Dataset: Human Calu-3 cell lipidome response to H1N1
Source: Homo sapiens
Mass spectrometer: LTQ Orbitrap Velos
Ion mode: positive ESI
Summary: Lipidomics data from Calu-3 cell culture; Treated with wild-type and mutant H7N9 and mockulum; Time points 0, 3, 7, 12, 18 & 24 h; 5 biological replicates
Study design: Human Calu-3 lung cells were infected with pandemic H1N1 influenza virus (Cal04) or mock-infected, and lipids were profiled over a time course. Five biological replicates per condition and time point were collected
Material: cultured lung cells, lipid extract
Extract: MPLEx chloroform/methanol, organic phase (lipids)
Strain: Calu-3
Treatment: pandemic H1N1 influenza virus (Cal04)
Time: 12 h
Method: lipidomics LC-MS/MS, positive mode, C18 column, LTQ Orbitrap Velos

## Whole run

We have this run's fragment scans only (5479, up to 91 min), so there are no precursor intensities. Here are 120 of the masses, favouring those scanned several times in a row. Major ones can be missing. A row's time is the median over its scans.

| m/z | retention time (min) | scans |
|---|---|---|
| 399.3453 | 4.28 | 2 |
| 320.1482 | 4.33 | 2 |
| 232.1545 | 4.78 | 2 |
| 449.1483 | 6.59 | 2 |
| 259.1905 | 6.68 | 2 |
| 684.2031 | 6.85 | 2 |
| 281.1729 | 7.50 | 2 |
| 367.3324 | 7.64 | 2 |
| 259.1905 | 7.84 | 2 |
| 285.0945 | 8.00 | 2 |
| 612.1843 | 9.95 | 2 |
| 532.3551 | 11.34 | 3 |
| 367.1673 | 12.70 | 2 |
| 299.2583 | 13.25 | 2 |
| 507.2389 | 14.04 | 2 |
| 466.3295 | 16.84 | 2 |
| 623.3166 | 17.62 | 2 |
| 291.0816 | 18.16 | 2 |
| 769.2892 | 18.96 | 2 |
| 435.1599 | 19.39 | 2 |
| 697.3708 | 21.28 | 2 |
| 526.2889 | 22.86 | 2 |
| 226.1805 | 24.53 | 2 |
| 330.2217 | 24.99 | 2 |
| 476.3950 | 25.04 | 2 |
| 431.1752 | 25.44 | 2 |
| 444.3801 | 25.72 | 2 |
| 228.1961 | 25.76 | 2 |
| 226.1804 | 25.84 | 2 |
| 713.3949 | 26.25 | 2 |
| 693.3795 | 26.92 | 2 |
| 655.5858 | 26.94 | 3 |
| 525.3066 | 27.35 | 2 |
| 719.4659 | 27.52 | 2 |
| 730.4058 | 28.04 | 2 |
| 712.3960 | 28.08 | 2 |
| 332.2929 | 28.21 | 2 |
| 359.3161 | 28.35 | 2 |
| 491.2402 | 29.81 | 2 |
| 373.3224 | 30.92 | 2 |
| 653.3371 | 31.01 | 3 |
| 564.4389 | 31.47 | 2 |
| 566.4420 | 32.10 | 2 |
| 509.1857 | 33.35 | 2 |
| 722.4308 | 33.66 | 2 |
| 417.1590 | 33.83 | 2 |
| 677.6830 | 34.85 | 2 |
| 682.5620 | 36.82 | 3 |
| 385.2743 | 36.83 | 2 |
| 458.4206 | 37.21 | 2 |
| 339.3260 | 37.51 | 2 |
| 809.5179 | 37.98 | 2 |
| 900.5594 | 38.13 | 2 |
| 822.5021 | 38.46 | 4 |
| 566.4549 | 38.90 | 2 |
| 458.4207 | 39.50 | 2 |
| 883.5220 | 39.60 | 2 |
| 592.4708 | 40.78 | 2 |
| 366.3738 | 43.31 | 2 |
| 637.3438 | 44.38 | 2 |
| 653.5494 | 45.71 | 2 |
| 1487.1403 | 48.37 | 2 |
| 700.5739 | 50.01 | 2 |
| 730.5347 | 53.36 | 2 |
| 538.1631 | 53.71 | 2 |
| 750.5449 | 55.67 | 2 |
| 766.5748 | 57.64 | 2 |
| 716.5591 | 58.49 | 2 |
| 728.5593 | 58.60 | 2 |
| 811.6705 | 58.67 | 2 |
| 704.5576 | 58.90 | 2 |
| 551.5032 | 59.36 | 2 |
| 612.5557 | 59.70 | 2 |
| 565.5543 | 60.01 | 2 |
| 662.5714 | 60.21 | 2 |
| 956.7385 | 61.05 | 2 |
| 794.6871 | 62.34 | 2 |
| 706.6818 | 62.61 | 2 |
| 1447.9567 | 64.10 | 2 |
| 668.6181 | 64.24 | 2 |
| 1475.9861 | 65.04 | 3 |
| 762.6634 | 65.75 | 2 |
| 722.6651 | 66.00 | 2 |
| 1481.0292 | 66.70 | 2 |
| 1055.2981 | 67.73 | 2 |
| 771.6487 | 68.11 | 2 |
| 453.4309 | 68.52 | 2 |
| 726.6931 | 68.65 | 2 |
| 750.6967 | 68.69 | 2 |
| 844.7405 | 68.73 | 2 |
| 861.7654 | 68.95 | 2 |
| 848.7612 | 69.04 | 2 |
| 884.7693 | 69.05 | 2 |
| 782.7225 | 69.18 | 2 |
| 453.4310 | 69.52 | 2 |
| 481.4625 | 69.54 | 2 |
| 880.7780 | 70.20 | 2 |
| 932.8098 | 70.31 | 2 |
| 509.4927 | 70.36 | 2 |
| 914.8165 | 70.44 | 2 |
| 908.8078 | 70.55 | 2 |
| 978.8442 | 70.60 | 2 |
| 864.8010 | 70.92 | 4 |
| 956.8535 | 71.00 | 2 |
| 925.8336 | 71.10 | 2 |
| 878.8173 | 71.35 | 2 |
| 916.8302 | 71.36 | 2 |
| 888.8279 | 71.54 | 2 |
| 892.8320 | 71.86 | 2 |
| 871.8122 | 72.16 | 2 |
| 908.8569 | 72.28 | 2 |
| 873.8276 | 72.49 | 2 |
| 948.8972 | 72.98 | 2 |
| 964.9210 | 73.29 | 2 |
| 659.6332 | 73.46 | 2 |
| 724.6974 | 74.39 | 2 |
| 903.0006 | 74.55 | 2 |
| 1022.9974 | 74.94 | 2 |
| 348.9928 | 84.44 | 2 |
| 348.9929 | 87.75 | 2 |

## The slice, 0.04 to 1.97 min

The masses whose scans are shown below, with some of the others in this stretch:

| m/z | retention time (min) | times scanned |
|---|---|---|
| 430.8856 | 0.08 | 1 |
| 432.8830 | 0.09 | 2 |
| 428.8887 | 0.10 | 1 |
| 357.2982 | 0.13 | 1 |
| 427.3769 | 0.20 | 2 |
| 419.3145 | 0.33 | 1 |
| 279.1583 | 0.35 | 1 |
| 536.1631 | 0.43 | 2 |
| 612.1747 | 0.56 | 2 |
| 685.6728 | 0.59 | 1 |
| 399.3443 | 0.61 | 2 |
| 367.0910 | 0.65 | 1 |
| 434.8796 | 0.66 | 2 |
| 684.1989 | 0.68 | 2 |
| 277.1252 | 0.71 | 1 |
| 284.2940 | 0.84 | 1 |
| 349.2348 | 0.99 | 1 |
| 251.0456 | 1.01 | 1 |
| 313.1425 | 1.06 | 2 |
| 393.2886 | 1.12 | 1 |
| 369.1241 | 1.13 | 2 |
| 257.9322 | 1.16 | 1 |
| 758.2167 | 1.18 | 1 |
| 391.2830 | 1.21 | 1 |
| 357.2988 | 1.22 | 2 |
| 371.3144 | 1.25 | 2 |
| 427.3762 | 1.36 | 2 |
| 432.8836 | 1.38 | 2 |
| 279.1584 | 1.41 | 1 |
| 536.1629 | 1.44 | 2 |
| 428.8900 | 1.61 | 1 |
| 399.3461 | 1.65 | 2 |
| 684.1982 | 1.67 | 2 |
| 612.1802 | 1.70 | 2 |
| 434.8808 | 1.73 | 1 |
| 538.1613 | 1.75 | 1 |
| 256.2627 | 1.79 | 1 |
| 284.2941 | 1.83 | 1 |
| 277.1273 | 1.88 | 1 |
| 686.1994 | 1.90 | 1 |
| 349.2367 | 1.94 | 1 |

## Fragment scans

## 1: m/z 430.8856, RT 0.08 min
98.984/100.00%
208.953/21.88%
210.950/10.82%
Likely inorganic or metal-containing ion. (p = 0.80)

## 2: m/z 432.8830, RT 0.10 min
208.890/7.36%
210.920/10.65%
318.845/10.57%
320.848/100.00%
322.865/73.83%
Likely inorganic or metal-containing ion. A better scan would help confirm this. (p = 0.73)

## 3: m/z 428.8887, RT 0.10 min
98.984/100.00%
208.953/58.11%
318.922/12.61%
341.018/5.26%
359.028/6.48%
Likely inorganic or metal-containing ion. (p = 0.80)

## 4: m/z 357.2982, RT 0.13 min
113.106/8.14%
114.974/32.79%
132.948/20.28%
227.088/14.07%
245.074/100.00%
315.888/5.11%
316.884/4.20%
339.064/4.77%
Tentative composition C21H41O4+. A better scan would help confirm this. Much of the strong signal is not assigned to this ion.

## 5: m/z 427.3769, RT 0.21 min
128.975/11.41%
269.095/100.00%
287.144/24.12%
Composition C26H51O4+; not identified further. A better scan would help confirm this. Much of the strong signal is not assigned to this ion.

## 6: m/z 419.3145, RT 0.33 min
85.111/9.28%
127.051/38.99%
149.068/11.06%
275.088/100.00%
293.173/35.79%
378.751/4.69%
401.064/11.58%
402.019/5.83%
Tentative composition C26H43O4+. A better scan would help confirm this. Much of the strong signal is not assigned to this ion.

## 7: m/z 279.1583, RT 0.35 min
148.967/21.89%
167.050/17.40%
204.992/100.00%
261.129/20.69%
Tentative composition C16H23O4+. A better scan would help confirm this. Much of the strong signal is not assigned to this ion.

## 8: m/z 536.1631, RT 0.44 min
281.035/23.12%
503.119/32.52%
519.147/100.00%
Likely siloxane background ion. A better scan would help confirm this. (p = 0.93)

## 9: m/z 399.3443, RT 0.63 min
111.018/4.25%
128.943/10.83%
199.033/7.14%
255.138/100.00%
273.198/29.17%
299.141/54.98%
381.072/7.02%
Tentative composition C24H47O4+. A better scan would help confirm this. Much of the strong signal is not assigned to this ion.

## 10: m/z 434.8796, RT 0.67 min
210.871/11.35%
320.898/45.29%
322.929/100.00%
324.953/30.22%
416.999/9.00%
Likely inorganic or metal-containing ion. (p = 0.65)

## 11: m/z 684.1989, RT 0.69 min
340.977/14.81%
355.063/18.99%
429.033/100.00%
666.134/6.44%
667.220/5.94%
Likely siloxane background ion. A better scan would help confirm this. (p = 0.77)

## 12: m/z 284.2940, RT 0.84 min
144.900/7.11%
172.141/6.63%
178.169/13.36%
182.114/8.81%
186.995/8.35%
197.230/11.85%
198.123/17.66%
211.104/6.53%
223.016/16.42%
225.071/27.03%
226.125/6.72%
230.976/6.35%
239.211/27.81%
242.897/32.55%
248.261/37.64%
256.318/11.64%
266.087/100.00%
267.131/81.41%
Tentative composition C18H38NO+. Much of the strong signal is not assigned to this ion.

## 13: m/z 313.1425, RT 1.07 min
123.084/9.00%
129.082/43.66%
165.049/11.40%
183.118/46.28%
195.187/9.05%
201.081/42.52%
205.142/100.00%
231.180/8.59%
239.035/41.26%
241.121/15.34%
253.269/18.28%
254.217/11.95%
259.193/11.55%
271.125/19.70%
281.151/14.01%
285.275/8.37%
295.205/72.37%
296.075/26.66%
Tentative composition C19H21O4+. A better scan would help confirm this. Much of the strong signal is not assigned to this ion.

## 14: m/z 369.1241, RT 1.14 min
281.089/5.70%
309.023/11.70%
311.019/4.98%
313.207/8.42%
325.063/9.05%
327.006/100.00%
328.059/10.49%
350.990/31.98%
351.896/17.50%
Tentative composition C21H22O4P+. A better scan would help confirm this. Much of the strong signal is not assigned to this ion.

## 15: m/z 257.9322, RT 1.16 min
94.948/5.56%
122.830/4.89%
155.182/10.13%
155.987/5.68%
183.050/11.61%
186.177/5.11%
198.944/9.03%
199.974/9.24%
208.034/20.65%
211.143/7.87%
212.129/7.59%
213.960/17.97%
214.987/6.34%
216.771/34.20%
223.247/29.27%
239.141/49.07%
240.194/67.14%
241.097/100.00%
Likely inorganic or metal-containing ion. A better scan would help confirm this. (p = 0.70)

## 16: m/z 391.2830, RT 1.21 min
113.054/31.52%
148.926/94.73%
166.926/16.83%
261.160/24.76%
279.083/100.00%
Tentative composition C24H39O4+. A better scan would help confirm this. Much of the strong signal is not assigned to this ion.

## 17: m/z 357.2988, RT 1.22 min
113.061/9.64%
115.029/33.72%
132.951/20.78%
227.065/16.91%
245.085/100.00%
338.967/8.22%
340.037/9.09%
Composition C21H41O4+; not identified further. A better scan would help confirm this. Much of the strong signal is not assigned to this ion.

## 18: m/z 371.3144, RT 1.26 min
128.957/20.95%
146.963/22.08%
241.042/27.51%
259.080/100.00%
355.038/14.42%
Composition C22H43O4+; not identified further. A better scan would help confirm this. Much of the strong signal is not assigned to this ion.

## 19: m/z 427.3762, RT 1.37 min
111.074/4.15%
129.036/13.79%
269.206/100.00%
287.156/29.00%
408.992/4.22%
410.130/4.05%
Composition C26H51O4+; not identified further. A better scan would help confirm this. Much of the strong signal is not assigned to this ion.

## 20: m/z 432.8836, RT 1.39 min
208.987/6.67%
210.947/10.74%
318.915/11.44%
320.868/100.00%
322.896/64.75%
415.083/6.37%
Likely inorganic or metal-containing ion. A better scan would help confirm this. (p = 0.68)

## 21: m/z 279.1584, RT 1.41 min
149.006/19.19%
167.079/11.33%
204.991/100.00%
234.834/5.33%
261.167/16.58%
Tentative composition C16H23O4+. A better scan would help confirm this. Much of the strong signal is not assigned to this ion.

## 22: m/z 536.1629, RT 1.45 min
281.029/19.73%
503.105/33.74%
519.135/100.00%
Likely siloxane background ion. A better scan would help confirm this. (p = 0.93)

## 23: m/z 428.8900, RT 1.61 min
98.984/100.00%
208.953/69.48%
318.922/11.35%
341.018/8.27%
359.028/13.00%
Likely Tris(1,3-dichloro-2-propyl) phosphate, O=P(OC(CCl)CCl)(OC(CCl)CCl)OC(CCl)CCl or a close isomer (C9H15Cl6O4P, [M+H]+). (p = 0.77).
Assigned peaks:
- 208.953: C3H8Cl2O4P+
Structure candidates for C9H15Cl6O4P [M+H]+, most likely first:
- Tris(1,3-dichloro-2-propyl) phosphate, O=P(OC(CCl)CCl)(OC(CCl)CCl)OC(CCl)CCl, p=0.40
- none of these, p=0.60

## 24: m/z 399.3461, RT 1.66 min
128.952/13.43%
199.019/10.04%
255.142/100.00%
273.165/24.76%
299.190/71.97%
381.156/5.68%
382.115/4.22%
Composition C24H47O4+; not identified further. A better scan would help confirm this. Much of the strong signal is not assigned to this ion.

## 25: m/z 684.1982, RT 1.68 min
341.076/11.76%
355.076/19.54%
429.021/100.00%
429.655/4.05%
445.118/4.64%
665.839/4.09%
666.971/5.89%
Likely siloxane background ion. A better scan would help confirm this. (p = 0.87)

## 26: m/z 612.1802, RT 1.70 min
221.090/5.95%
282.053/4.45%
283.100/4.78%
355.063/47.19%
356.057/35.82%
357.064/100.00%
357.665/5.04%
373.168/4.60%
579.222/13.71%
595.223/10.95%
Likely siloxane background ion. A better scan would help confirm this. (p = 0.93)

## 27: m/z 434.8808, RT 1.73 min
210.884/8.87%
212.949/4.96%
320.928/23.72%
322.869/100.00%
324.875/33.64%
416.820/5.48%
Likely inorganic or metal-containing ion. (p = 0.80)

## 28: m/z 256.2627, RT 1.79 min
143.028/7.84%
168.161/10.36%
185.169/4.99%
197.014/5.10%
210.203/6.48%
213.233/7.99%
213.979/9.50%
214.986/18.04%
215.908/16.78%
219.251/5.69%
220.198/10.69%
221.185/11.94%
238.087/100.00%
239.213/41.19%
Tentative composition C16H34NO+. A better scan would help confirm this. Much of the strong signal is not assigned to this ion.

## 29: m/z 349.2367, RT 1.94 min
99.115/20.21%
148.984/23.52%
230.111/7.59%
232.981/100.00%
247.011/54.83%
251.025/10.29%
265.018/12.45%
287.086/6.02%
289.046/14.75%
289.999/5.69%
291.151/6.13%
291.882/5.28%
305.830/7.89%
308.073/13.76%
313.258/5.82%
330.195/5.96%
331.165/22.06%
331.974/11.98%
Tentative composition C21H33O4+. Much of the strong signal is not assigned to this ion.

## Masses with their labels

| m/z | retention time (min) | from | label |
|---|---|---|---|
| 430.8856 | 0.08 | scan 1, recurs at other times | probably an inorganic or metal-containing ion (perhaps background, or a peak's tail) |
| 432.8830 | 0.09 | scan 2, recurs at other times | probably an inorganic or metal-containing ion (perhaps background, or a peak's tail) |
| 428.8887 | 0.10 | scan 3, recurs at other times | probably an inorganic or metal-containing ion (perhaps background, or a peak's tail) |
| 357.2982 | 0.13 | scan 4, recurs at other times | tentatively C21H41O4+ (the spectrum may be mixed) (perhaps background, or a peak's tail) |
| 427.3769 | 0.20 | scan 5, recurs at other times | probably C26H51O4+ (the spectrum may be mixed) (perhaps background, or a peak's tail) |
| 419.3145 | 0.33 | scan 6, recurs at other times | tentatively C26H43O4+ (the spectrum may be mixed) (perhaps background, or a peak's tail) |
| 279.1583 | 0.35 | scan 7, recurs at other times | tentatively C16H23O4+ (the spectrum may be mixed) (perhaps background, or a peak's tail) |
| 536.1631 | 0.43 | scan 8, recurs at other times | probably a siloxane background ion (perhaps background, or a peak's tail) |
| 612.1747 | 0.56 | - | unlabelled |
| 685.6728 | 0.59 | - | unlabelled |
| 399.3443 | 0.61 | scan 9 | tentatively C24H47O4+ (the spectrum may be mixed) |
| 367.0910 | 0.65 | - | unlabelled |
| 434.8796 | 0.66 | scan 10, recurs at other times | probably an inorganic or metal-containing ion (perhaps background, or a peak's tail) |
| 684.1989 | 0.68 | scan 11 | probably a siloxane background ion |
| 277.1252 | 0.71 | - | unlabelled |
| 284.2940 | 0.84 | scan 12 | tentatively C18H38NO+ (the spectrum may be mixed) |
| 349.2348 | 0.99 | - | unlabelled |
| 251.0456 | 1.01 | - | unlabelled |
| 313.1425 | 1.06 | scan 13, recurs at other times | tentatively C19H21O4+ (the spectrum may be mixed) (perhaps background, or a peak's tail) |
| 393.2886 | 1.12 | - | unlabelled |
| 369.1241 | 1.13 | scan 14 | tentatively C21H22O4P+ (the spectrum may be mixed) |
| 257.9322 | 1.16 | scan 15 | probably an inorganic or metal-containing ion |
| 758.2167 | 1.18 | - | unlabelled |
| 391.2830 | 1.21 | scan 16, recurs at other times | tentatively C24H39O4+ (the spectrum may be mixed) (perhaps background, or a peak's tail) |
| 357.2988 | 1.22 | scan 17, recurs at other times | probably C21H41O4+ (the spectrum may be mixed) (perhaps background, or a peak's tail) |
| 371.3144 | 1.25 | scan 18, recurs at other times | probably C22H43O4+ (the spectrum may be mixed) (perhaps background, or a peak's tail) |
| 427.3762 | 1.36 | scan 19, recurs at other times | probably C26H51O4+ (the spectrum may be mixed) (perhaps background, or a peak's tail) |
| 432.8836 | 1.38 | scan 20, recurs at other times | probably an inorganic or metal-containing ion (perhaps background, or a peak's tail) |
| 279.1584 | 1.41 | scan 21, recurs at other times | tentatively C16H23O4+ (the spectrum may be mixed) (perhaps background, or a peak's tail) |
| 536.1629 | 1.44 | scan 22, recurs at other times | probably a siloxane background ion (perhaps background, or a peak's tail) |
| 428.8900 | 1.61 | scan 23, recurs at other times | likely Tris(1,3-dichloro-2-propyl) phosphate or an isomer, C9H15Cl6O4P [M+H]+, usually a lab contaminant (perhaps background, or a peak's tail) |
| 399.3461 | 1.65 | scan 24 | probably C24H47O4+ (the spectrum may be mixed) |
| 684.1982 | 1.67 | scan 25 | probably a siloxane background ion |
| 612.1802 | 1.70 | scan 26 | probably a siloxane background ion |
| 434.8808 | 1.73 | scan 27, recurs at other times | probably an inorganic or metal-containing ion (perhaps background, or a peak's tail) |
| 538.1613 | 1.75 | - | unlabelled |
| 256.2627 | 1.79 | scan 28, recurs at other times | tentatively C16H34NO+ (the spectrum may be mixed) (perhaps background, or a peak's tail) |
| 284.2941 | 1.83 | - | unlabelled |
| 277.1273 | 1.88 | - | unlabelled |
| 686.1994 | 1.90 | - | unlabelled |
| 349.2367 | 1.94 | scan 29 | tentatively C21H33O4+ (the spectrum may be mixed) |